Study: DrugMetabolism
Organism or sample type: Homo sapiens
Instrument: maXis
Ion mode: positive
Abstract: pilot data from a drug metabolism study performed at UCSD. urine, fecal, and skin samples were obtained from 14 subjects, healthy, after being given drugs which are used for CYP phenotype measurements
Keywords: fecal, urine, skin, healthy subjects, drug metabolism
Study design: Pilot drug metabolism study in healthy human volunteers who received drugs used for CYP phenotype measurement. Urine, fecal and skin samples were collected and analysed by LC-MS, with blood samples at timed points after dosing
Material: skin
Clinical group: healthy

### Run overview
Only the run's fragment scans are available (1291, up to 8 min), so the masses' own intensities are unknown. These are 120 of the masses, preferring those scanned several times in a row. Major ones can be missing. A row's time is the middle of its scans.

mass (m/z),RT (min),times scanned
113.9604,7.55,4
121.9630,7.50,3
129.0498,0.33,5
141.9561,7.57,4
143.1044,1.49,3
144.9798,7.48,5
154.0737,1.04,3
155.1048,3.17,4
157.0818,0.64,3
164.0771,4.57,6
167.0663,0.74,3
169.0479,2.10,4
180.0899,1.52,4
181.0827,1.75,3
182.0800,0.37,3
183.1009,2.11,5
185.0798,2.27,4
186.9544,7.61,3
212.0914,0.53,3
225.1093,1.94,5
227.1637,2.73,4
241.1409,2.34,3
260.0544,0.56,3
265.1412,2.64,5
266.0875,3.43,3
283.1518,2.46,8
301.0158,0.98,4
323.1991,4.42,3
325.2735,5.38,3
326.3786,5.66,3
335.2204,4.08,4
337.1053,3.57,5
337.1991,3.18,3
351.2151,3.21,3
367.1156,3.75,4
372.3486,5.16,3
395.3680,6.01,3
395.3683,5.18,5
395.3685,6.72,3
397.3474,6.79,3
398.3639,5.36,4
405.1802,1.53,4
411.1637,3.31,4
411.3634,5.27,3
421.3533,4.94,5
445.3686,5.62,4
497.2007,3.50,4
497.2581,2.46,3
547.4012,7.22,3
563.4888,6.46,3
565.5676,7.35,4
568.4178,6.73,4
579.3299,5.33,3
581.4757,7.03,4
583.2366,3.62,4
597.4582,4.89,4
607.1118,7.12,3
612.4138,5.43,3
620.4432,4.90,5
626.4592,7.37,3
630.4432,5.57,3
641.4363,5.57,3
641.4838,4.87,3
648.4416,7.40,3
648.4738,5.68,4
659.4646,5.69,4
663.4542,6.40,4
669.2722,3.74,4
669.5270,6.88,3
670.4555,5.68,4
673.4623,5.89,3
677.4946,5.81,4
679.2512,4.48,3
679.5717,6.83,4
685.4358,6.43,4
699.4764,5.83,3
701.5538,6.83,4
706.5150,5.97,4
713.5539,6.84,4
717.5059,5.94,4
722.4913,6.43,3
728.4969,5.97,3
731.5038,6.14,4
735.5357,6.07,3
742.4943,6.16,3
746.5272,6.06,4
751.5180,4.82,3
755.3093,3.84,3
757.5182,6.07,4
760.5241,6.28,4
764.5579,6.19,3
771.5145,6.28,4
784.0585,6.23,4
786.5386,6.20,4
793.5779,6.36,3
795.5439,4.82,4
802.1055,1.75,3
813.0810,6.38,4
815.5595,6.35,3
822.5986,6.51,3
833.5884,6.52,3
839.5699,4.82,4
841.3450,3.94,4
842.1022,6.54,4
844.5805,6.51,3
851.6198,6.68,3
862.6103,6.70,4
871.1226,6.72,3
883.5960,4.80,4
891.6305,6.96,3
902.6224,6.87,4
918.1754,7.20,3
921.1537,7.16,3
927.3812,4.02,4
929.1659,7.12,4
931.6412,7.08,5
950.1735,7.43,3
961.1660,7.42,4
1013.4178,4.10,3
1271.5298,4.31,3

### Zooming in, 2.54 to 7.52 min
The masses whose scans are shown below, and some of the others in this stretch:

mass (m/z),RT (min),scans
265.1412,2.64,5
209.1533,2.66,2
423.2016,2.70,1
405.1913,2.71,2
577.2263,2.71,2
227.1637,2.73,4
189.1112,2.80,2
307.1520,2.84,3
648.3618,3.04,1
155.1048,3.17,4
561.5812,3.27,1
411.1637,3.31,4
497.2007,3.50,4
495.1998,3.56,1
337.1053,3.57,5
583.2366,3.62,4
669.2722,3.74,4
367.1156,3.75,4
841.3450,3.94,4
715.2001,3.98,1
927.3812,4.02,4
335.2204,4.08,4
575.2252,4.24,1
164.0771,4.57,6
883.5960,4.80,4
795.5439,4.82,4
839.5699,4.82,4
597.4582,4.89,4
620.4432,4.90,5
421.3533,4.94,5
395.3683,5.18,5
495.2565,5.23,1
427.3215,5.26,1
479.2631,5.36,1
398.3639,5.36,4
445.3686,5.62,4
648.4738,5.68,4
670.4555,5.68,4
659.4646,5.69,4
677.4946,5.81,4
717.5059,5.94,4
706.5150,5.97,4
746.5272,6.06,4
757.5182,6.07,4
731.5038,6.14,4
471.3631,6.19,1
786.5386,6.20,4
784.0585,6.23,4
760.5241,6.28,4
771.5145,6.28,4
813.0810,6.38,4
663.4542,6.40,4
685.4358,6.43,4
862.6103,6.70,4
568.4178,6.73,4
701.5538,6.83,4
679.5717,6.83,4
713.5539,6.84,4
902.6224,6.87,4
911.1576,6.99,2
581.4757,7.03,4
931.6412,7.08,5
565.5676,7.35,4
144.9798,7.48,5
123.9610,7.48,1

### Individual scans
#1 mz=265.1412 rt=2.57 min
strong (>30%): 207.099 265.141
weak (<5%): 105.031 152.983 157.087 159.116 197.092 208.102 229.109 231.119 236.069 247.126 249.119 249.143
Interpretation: Best ion formula, uncertain: C15H21O4+. This scan alone may not settle the call.
Candidates for C15H20O4 [M+H]+, with the chance of each: Michelenolide, C=C1C(=O)OC2C1CCC1(C)OC1CCC1(C)OC21 15% | 11,13-Dehydroeriolin, C=C1C(=O)OC2CC3(C)OC3CCC3(C)OC3CC12 5% | none of these 80%
Fragment ions: 265.141: C15H21O4+ (precursor) | 207.099: C12H15O3+ | 159.116: C12H15+ | 157.087: C8H13O3+

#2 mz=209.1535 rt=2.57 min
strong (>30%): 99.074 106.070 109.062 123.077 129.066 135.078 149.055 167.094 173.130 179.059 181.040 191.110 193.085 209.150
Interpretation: Best ion formula, uncertain: C13H21O2+. This scan alone may not settle the call.

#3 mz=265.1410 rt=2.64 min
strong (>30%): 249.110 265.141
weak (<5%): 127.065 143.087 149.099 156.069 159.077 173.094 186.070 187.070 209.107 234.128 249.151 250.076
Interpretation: Composition C15H21O4+; not identified further. This scan alone may not settle the call.
Candidates for C15H20O4 [M+H]+, with the chance of each: 14-Hydroxy-Parthenolide, C=C1C(=O)OC2C1CCC(CO)=CCCC1(C)OC21 12% | Coronopilin, C=C1C(=O)OC2C1CCC(C)C1(O)CCC(=O)C21C 7% | none of these 81%
Fragment ions: 265.141: C15H21O4+ (precursor) | 249.110: C14H17O4+ | 173.094: C12H13O+ | 143.087: C11H11+

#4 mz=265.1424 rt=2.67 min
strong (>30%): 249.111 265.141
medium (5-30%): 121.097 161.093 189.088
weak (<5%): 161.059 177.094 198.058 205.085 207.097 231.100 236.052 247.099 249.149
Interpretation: Best ion formula, uncertain: C15H21O4+.
Fragment ions: 265.141: C15H21O4+ (precursor) | 249.111: C14H17O4+ | 231.100: C14H15O3+ | 205.085: C12H13O3+ | 189.088: C12H13O2+ | 161.059: C10H9O2+

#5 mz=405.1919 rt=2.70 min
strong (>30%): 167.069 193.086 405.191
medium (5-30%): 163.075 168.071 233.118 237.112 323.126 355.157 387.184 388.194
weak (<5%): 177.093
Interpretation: Likely formula C22H28O7 ([M+H]+, ion C22H29O7+).
Candidates, with the chance of each: 5,5'-Dimethoxysecoisolariciresinol, COc1cc(CC(CO)C(CO)Cc2cc(OC)c(O)c(OC)c2)cc(OC)c1O as [M+H-H2O]+ 8% | COc1cc(CC2COCC2Cc2cc(OC)c(O)c(OC)c2)cc(OC)c1O as [M+H]+ (in silico) 7% | COc1cc(CCC(=O)CC(O)CCc2cc(OC)c(O)c(OC)c2)ccc1O as [M+H]+ 4% | COc1cc(CCC2CC(O)CC(c3cc(OC)c(O)c(OC)c3)O2)ccc1O as [M+H]+ 4% | none of these 77%
Fragment ions: 405.191: C22H29O7+ (precursor) | 323.126: C20H19O4+ | 237.112: C13H17O4+ | 233.118: C14H17O3+ | 193.086: C11H13O3+ | 167.069: C9H11O3+ | 163.075: C10H11O2+

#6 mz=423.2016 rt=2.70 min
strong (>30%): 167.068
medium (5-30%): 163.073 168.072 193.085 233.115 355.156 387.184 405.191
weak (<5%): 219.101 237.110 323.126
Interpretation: Tentatively 5,5'-Dimethoxysecoisolariciresinol, COc1cc(CC(CO)C(CO)Cc2cc(OC)c(O)c(OC)c2)cc(OC)c1O (C22H30O8, [M+H]+). Likely class: Dibenzylbutane lignans.
Candidates for C22H30O8 [M+H]+, with the chance of each: 5,5'-Dimethoxysecoisolariciresinol, COc1cc(CC(CO)C(CO)Cc2cc(OC)c(O)c(OC)c2)cc(OC)c1O 58% | none of these 42%
Fragment ions: 405.191: C22H29O7+ | 355.156: C21H23O5+ | 323.126: C20H19O4+ | 237.110: C13H17O4+ | 233.115: C14H17O3+ | 219.101: C13H15O3+ | 193.085: C11H13O3+ | 167.068: C9H11O3+ | 163.073: C10H11O2+

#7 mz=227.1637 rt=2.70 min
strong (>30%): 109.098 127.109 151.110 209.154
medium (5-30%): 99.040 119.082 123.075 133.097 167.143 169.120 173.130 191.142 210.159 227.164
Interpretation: Likely formula C13H22O3 ([M+H]+, ion C13H23O3+). This scan alone may not settle the call.
Fragment ions: 227.164: C13H23O3+ (precursor) | 209.154: C13H21O2+ | 191.142: C13H19O+ | 173.130: C13H17+ | 169.120: C10H17O2+ | 167.143: C11H19O+ | 151.110: C10H15O+

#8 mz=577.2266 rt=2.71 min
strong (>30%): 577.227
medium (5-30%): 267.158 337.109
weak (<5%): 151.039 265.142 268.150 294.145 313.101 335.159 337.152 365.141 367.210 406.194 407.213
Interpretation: Likely formula C27H38O12 ([M+Na]+, ion C27H38NaO12+). This ion alone may not settle the call.
Fragment ions: 335.159: C20H24NaO3+ | 151.039: C8H7O3+

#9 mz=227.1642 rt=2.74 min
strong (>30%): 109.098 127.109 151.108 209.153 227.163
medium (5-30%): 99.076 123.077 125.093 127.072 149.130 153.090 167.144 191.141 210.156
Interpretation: Composition C13H23O3+; not identified further. This scan alone may not settle the call.

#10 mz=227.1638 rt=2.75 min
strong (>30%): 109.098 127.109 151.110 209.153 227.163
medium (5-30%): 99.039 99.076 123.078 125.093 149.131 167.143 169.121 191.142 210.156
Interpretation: Likely formula C13H22O3 ([M+H]+, ion C13H23O3+). This scan alone may not settle the call.
Fragment ions: 227.163: C13H23O3+ (precursor) | 209.153: C13H21O2+ | 191.142: C13H19O+ | 169.121: C10H17O2+ | 167.143: C11H19O+ | 151.110: C10H15O+ | 149.131: C11H17+

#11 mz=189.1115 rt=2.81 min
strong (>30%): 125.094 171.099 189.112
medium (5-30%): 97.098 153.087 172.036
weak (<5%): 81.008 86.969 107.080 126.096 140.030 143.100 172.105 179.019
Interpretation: Composition C9H17O4+; not identified further. This scan alone may not settle the call.

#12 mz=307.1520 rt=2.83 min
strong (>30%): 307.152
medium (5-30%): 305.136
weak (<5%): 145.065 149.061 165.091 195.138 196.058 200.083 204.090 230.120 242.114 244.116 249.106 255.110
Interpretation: Best ion formula, uncertain: C15H24NaO5+. This scan alone may not settle the call.

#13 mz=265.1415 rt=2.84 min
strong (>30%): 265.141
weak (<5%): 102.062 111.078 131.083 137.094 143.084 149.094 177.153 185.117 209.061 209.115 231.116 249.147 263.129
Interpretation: Composition C15H21O4+; not identified further. This scan alone may not settle the call.

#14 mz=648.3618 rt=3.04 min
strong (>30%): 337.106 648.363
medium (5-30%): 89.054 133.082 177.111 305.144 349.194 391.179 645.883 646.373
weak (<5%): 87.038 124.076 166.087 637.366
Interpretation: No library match. No confident formula. By mass alone: 124.076 C7H10NO+.

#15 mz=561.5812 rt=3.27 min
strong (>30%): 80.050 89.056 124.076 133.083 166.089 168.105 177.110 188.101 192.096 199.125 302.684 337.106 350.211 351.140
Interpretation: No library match. No confident formula. By mass alone: 80.050 C5H6N+.

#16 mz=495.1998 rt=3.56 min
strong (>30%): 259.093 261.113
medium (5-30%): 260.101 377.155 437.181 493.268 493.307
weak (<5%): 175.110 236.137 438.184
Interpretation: Best ion formula, uncertain: C26H32NaO8+. This ion alone may not settle the call.
Fragment ions: 261.113: C15H17O4+

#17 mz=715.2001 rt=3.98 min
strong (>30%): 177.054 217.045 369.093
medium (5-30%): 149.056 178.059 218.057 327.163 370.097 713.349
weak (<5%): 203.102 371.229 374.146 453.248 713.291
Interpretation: Best ion formula, uncertain: C36H36NaO14+.
Fragment ions: 217.045: C10H10NaO4+ | 203.102: C11H16NaO2+ | 177.054: C10H9O3+ | 149.056: C7H10NaO2+

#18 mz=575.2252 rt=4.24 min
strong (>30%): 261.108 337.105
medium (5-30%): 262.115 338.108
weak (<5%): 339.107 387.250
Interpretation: Best ion formula, uncertain: C31H36NaO9+.

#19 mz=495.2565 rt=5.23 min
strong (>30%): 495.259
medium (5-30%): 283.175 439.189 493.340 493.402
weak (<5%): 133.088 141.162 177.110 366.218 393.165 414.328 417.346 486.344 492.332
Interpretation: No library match. No confident formula. By mass alone: 141.162 C10H21+.

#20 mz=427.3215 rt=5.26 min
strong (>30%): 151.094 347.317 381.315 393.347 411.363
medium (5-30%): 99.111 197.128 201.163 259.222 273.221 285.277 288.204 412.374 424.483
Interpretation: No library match. No confident formula. Mass differences fit CH2O2 to 381.315.

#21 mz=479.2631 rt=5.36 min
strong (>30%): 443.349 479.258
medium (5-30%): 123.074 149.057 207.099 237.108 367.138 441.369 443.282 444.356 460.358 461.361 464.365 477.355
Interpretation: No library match. No confident formula. Mass differences fit HCl to 443.282.

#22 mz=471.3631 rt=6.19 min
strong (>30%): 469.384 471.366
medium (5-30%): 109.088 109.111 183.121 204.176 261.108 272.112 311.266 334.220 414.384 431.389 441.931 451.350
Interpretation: Best ion formula, uncertain: C27H51O6+. This scan alone may not settle the call.

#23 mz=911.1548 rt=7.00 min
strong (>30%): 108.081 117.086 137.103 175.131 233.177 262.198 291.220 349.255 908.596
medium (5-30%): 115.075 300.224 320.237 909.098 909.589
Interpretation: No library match. No confident formula. By mass alone: 108.081 C7H10N+.

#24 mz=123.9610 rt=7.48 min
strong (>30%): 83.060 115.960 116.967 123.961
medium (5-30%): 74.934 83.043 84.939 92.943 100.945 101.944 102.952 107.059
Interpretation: Reads as inorganic or metal-containing ion. This scan alone may not settle the call.

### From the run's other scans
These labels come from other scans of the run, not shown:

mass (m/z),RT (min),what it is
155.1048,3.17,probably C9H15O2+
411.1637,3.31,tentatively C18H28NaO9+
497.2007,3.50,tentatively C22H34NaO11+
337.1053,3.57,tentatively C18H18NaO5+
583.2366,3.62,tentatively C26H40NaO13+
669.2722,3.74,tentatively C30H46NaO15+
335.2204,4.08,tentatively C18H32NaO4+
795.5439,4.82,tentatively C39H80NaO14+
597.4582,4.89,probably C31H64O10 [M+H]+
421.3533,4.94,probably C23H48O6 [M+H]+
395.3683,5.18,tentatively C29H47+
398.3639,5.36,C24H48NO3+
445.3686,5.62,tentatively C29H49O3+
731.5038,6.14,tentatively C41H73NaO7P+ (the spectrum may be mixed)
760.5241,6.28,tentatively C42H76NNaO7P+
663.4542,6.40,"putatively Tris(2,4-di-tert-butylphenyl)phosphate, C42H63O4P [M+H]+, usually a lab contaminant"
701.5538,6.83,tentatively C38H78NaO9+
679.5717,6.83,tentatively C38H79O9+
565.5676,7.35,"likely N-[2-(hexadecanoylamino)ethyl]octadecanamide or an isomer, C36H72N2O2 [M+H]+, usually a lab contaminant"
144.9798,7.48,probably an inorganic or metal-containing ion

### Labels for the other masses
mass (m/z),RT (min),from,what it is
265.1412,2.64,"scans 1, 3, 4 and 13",tentatively C15H21O4+
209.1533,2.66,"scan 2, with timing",probably [M+H-H2O]+ of the molecule that gives 227.1637 (C13H22O3)
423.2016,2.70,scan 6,"tentatively 5,5'-Dimethoxysecoisolariciresinol, C22H30O8 [M+H]+"
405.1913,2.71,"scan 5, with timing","probably [M+H-H2O]+ of the molecule that gives 423.2016 (tentatively 5,5'-Dimethoxysecoisolariciresinol)"
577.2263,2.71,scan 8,probably C27H38O12 [M+Na]+
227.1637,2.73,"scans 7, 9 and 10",probably C13H22O3 [M+H]+
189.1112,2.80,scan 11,probably C9H17O4+
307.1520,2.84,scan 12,tentatively C15H24NaO5+
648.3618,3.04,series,"probably a PEG-type polymer or detergent, in a series with steps of C2H4O"
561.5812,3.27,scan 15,unassigned
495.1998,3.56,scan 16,tentatively C26H32NaO8+
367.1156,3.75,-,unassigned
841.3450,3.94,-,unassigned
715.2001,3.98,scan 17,tentatively C36H36NaO14+
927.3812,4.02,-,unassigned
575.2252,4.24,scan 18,tentatively C31H36NaO9+
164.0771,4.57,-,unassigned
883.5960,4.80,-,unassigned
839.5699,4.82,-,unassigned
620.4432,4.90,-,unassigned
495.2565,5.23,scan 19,unassigned
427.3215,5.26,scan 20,unassigned
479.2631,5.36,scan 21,unassigned
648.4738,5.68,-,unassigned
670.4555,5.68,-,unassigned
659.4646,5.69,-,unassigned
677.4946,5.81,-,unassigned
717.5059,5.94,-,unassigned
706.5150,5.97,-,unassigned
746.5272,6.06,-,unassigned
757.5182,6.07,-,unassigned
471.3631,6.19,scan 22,tentatively C27H51O6+
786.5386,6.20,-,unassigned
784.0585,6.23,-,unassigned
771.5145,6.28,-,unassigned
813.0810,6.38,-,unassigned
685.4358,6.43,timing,"probably [M+Na]+ of the molecule that gives 663.4542 (putatively Tris(2,4-di-tert-butylphenyl)phosphate), usually a lab contaminant"
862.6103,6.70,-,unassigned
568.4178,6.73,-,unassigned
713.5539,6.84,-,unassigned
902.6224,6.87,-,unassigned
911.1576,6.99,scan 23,unassigned
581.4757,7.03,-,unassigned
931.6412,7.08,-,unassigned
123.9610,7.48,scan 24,probably an inorganic or metal-containing ion

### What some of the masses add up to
- At 2.70 min, 2 masses probably come from one molecule, tentatively 5,5'-Dimethoxysecoisolariciresinol (C22H30O8): 423.2016 [M+H]+ and 405.1913 [M+H-H2O]+.
- At 2.73 min, 2 masses probably come from one molecule, C13H22O3: 227.1637 [M+H]+ and 209.1533 [M+H-H2O]+.
- At 6.40 min, 2 masses probably come from one molecule, putatively Tris(2,4-di-tert-butylphenyl)phosphate (C42H63O4P), usually a lab contaminant: 663.4542 [M+H]+ and 685.4358 [M+Na]+.